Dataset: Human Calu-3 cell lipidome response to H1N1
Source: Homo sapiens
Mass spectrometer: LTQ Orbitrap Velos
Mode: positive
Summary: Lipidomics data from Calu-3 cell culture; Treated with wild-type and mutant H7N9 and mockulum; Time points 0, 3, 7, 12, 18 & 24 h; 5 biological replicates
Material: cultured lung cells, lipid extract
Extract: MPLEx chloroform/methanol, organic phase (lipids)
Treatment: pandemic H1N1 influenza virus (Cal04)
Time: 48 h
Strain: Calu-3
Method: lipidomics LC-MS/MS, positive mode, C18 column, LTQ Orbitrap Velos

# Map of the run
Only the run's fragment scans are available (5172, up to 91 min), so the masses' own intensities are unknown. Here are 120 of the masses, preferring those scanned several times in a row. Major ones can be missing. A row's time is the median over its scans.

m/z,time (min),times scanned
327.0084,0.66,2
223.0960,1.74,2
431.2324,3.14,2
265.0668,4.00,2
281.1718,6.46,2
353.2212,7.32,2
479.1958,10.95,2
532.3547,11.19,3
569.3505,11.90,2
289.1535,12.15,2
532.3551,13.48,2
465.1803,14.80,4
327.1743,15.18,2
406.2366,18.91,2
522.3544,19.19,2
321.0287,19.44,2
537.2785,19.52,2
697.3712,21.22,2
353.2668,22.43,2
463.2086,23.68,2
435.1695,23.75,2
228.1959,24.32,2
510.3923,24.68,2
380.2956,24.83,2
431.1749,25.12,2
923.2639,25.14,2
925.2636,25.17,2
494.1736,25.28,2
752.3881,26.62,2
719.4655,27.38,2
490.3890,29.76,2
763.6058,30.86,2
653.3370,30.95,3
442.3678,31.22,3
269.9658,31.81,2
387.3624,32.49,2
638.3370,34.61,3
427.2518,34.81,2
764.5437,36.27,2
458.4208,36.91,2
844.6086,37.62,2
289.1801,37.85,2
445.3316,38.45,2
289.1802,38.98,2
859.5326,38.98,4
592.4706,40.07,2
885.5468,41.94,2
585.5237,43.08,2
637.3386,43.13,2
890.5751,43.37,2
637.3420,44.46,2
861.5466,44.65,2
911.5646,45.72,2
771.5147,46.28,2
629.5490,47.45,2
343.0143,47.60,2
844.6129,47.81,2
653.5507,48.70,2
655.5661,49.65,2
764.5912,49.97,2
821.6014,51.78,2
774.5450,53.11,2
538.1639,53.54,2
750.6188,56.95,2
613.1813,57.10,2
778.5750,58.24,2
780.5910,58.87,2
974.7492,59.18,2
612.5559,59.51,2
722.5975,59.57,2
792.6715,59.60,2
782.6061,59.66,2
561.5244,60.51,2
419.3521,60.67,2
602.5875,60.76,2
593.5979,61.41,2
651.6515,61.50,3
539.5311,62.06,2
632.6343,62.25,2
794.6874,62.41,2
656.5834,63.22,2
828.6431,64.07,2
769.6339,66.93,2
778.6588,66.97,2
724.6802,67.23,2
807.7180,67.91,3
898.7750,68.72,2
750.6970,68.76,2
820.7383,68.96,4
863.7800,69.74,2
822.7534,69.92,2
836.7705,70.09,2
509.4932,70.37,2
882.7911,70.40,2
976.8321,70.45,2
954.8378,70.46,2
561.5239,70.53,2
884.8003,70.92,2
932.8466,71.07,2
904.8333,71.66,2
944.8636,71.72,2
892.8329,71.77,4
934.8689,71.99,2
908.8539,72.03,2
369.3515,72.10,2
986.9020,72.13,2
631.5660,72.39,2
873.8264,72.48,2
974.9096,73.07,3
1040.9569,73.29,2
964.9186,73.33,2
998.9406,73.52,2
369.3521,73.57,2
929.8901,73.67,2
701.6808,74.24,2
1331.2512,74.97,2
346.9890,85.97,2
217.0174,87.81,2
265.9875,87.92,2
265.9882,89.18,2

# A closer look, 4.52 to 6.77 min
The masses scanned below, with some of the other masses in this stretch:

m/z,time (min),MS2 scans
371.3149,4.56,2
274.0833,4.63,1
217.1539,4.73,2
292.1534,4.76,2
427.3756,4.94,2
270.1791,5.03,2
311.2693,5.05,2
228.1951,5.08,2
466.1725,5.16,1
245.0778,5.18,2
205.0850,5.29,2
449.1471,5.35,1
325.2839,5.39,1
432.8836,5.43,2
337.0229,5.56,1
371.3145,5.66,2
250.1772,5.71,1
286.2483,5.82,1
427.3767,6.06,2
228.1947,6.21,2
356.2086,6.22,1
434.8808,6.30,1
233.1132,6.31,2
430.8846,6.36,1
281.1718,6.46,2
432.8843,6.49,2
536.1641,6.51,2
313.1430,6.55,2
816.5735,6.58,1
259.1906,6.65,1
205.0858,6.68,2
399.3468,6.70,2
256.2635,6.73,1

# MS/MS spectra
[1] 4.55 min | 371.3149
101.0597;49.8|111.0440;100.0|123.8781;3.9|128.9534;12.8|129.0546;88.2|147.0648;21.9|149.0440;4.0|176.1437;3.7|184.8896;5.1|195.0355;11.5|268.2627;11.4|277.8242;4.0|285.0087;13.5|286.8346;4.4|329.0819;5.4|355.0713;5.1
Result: Likely formula C22H42O4 ([M+H]+, ion C22H43O4+). (p = 0.98).
Peak assignments:
  m/z 147.0648 C6H11O4+
  m/z 129.0546 C6H9O3+
  m/z 111.0440 C6H7O2+
  m/z 101.0597 C5H9O2+

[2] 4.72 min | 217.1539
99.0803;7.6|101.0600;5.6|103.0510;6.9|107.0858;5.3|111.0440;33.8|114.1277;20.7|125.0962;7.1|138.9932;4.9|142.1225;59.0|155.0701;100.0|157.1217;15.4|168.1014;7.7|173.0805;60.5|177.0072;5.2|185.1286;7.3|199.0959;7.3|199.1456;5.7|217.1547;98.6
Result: Best ion formula, uncertain: C10H21N2O3+.

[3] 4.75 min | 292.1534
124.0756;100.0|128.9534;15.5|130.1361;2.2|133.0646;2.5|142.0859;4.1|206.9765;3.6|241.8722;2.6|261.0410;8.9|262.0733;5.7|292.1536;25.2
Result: Formula candidates: C16H22NO4+, score 0.39.

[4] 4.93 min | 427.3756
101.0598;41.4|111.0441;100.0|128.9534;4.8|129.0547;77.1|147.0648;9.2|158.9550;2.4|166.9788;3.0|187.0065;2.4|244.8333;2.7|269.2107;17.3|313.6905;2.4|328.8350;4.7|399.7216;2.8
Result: Likely formula C26H50O4 ([M+H]+, ion C26H51O4+). A better scan would help confirm this. (p = 0.76).
Peak assignments:
  m/z 269.2107 C16H29O3+
  m/z 147.0648 C6H11O4+
  m/z 129.0547 C6H9O3+
  m/z 111.0441 C6H7O2+
  m/z 101.0598 C5H9O2+
Possible structures for C26H50O4 [M+H]+ (probability):
  15% bis(8-methylnonyl) hexanedioate, CC(C)CCCCCCCOC(=O)CCCCC(=O)OCCCCCCCC(C)C
  6% didecyl hexanedioate, CCCCCCCCCCOC(=O)CCCCC(=O)OCCCCCCCCCC
  79% none of these

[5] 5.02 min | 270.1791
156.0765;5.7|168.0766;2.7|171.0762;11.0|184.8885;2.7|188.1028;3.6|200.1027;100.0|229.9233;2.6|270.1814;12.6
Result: Small ions: 171.0762 C7H11N2O3+, 156.0765 C6H10N3O2+.

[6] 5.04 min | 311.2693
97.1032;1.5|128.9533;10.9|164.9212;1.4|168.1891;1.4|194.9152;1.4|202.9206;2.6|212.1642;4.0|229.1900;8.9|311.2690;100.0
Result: Ion formula C18H35N2O2+; adduct and structure open. A better scan would help confirm this.

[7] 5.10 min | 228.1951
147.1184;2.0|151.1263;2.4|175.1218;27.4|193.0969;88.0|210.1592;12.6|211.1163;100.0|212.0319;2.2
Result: Best ion formula, uncertain: C13H26NO2+. A better scan would help confirm this. Much of the strong signal is not assigned to this ion.

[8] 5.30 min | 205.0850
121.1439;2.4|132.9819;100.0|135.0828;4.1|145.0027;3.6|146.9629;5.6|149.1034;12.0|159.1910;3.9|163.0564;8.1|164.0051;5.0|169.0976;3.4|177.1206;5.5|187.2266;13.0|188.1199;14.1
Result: Best ion formula, uncertain: C12H13O3+. A better scan would help confirm this. Much of the strong signal is not assigned to this ion.

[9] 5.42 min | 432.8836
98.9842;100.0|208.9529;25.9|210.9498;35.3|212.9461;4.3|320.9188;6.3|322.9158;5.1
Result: Likely inorganic or metal-containing ion. (p = 0.80)

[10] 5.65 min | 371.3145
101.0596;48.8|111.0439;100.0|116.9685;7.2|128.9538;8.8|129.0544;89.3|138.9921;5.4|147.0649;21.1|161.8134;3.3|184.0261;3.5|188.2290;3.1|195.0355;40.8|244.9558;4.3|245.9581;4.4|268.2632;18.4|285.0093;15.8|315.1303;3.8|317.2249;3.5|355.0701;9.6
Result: [M+H]+ of C22H42O4; a weak lead is Di(2-ethylhexyl) adipate, CCCCC(CC)COC(=O)CCCCC(=O)OCC(CC)CCCC or something close to it. (p = 0.68).
Peak assignments:
  m/z 147.0649 C6H11O4+
  m/z 129.0544 C6H9O3+
  m/z 111.0439 C6H7O2+
  m/z 101.0596 C5H9O2+
Possible structures for C22H42O4 [M+H]+ (probability):
  38% Di(2-ethylhexyl) adipate, CCCCC(CC)COC(=O)CCCCC(=O)OCC(CC)CCCC
  5% Dioctyl adipate, CCCCCCCCOC(=O)CCCCC(=O)OCCCCCCCC
  57% none of these

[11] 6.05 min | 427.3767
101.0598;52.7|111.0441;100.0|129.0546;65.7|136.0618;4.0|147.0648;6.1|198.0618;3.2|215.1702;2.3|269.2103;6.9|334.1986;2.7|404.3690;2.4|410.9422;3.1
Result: Likely formula C26H50O4 ([M+H]+, ion C26H51O4+). (p = 0.99). Likely class: Fatty Acyls.
Peak assignments:
  m/z 269.2103 C16H29O3+
  m/z 147.0648 C6H11O4+
  m/z 129.0546 C6H9O3+
  m/z 111.0441 C6H7O2+
  m/z 101.0598 C5H9O2+
Possible structures for C26H50O4 [M+H]+ (probability):
  21% bis(8-methylnonyl) hexanedioate, CC(C)CCCCCCCOC(=O)CCCCC(=O)OCCCCCCCC(C)C
  8% didecyl hexanedioate, CCCCCCCCCCOC(=O)CCCCC(=O)OCCCCCCCCCC
  3% bis(5-methyl-2-propan-2-ylhexyl) hexanedioate, CC(C)CCC(COC(=O)CCCCC(=O)OCC(CCC(C)C)C(C)C)C(C)C
  68% none of these

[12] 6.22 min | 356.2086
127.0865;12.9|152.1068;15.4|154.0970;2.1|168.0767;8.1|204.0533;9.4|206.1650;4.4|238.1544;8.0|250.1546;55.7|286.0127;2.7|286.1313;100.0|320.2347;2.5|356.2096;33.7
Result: Unassigned.

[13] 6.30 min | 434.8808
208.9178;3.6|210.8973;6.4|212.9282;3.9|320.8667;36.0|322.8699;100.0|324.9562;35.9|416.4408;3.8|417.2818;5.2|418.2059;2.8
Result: Likely inorganic or metal-containing ion. (p = 0.65)

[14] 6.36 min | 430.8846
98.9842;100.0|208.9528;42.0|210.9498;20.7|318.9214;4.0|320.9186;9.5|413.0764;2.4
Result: Likely inorganic or metal-containing ion. (p = 0.80)

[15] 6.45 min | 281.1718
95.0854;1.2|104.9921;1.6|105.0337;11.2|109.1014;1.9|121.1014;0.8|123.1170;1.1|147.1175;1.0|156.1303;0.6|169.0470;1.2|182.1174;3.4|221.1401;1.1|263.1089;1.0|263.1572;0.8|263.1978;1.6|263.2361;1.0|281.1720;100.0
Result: Small ions: 123.1170 C9H15+, 109.1014 C8H13+, 95.0854 C7H11+.

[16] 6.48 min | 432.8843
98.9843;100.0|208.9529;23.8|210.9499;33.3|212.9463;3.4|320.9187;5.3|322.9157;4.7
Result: Likely inorganic or metal-containing ion. (p = 0.80)

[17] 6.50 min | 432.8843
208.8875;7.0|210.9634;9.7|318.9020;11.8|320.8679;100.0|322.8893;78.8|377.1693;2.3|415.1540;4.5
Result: Likely inorganic or metal-containing ion. A better scan would help confirm this. (p = 0.77)

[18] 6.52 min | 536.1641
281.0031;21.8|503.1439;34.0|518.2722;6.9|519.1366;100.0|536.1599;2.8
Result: Likely siloxane background ion. A better scan would help confirm this. (p = 0.93)

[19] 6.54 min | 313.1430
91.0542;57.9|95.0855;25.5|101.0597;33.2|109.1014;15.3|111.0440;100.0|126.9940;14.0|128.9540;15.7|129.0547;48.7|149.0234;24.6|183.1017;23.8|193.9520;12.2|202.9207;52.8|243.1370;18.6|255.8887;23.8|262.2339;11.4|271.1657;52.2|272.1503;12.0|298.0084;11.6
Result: Likely formula C19H20O4 ([M+H]+, ion C19H21O4+). A better scan would help confirm this. (p = 0.80).
Peak assignments:
  m/z 243.1370 C16H19O2+ loss of C3H2O2
  m/z 183.1017 C10H15O3+
  m/z 149.0234 C8H5O3+
  m/z 129.0547 C6H9O3+
  m/z 111.0440 C6H7O2+
  m/z 109.1014 C8H13+
  m/z 101.0597 C5H9O2+
  m/z 95.0855 C7H11+
  m/z 91.0542 C7H7+

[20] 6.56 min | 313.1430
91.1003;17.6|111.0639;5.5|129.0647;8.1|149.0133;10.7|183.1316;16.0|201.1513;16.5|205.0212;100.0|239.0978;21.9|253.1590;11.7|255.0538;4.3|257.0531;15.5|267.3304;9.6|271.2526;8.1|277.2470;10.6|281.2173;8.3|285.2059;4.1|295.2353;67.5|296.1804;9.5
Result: Best ion formula, uncertain: C19H21O4+. A better scan would help confirm this. Much of the strong signal is not assigned to this ion.

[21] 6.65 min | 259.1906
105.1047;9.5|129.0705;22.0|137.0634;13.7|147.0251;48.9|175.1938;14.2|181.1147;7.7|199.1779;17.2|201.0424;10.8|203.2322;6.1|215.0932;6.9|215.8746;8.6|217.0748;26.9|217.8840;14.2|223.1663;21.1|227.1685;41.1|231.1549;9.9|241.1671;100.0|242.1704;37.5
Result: Best ion formula, uncertain: C14H27O4+. A better scan would help confirm this. Much of the strong signal is not assigned to this ion.

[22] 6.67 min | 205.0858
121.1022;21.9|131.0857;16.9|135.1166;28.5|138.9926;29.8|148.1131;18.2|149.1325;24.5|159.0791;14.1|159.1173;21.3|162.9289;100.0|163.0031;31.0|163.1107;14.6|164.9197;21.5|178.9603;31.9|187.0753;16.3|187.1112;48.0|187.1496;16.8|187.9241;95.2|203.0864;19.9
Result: Best ion formula, uncertain: C12H13O3+. The call may need more than this one scan.

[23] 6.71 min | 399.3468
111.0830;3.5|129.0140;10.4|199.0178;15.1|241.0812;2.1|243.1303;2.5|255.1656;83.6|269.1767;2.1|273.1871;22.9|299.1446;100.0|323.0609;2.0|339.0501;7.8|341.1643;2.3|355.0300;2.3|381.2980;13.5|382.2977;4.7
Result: Ion formula C24H47O4+; adduct and structure open. A better scan would help confirm this. Much of the strong signal is not assigned to this ion.

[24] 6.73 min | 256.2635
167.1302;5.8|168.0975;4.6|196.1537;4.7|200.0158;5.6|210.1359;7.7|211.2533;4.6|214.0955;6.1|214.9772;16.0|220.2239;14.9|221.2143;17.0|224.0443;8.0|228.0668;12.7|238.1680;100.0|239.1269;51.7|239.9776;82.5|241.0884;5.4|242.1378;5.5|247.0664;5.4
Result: Best ion formula, uncertain: C16H34NO+. Much of the strong signal is not assigned to this ion.

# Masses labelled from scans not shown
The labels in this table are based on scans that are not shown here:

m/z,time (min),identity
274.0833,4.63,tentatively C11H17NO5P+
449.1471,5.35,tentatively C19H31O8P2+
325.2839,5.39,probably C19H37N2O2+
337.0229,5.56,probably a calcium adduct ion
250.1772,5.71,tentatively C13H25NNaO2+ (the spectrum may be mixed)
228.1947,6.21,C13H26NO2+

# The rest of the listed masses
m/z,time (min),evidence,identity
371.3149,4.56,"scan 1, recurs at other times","probably C22H42O4 [M+H]+ (perhaps background, or a peak's tail)"
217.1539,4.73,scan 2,tentatively C10H21N2O3+
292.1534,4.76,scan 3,unknown
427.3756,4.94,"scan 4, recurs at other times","probably C26H50O4 [M+H]+ (perhaps background, or a peak's tail)"
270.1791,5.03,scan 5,unknown
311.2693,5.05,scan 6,probably C18H35N2O2+
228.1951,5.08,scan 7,tentatively C13H26NO2+ (the spectrum may be mixed)
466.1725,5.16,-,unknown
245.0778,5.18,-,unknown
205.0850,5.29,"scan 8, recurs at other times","tentatively C12H13O3+ (the spectrum may be mixed) (perhaps background, or a peak's tail)"
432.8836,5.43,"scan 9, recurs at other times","probably an inorganic or metal-containing ion (perhaps background, or a peak's tail)"
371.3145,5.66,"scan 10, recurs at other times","tentatively Di(2-ethylhexyl) adipate or an isomer, C22H42O4 [M+H]+, usually a lab contaminant (perhaps background, or a peak's tail)"
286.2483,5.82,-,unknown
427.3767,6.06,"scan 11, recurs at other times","probably C26H50O4 [M+H]+ (perhaps background, or a peak's tail)"
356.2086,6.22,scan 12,unknown
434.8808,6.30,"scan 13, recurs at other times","probably an inorganic or metal-containing ion (perhaps background, or a peak's tail)"
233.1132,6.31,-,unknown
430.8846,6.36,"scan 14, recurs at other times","probably an inorganic or metal-containing ion (perhaps background, or a peak's tail)"
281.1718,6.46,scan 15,unknown
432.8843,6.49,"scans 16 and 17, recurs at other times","probably an inorganic or metal-containing ion (perhaps background, or a peak's tail)"
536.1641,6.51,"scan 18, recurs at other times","probably a siloxane background ion (perhaps background, or a peak's tail)"
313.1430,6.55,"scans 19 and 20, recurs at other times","probably C19H20O4 [M+H]+ (perhaps background, or a peak's tail)"
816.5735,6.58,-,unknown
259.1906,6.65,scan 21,tentatively C14H27O4+ (the spectrum may be mixed)
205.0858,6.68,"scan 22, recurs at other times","tentatively C12H13O3+ (perhaps background, or a peak's tail)"
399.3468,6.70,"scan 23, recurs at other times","probably C24H47O4+ (the spectrum may be mixed) (perhaps background, or a peak's tail)"
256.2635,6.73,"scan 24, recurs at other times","tentatively C16H34NO+ (the spectrum may be mixed) (perhaps background, or a peak's tail)"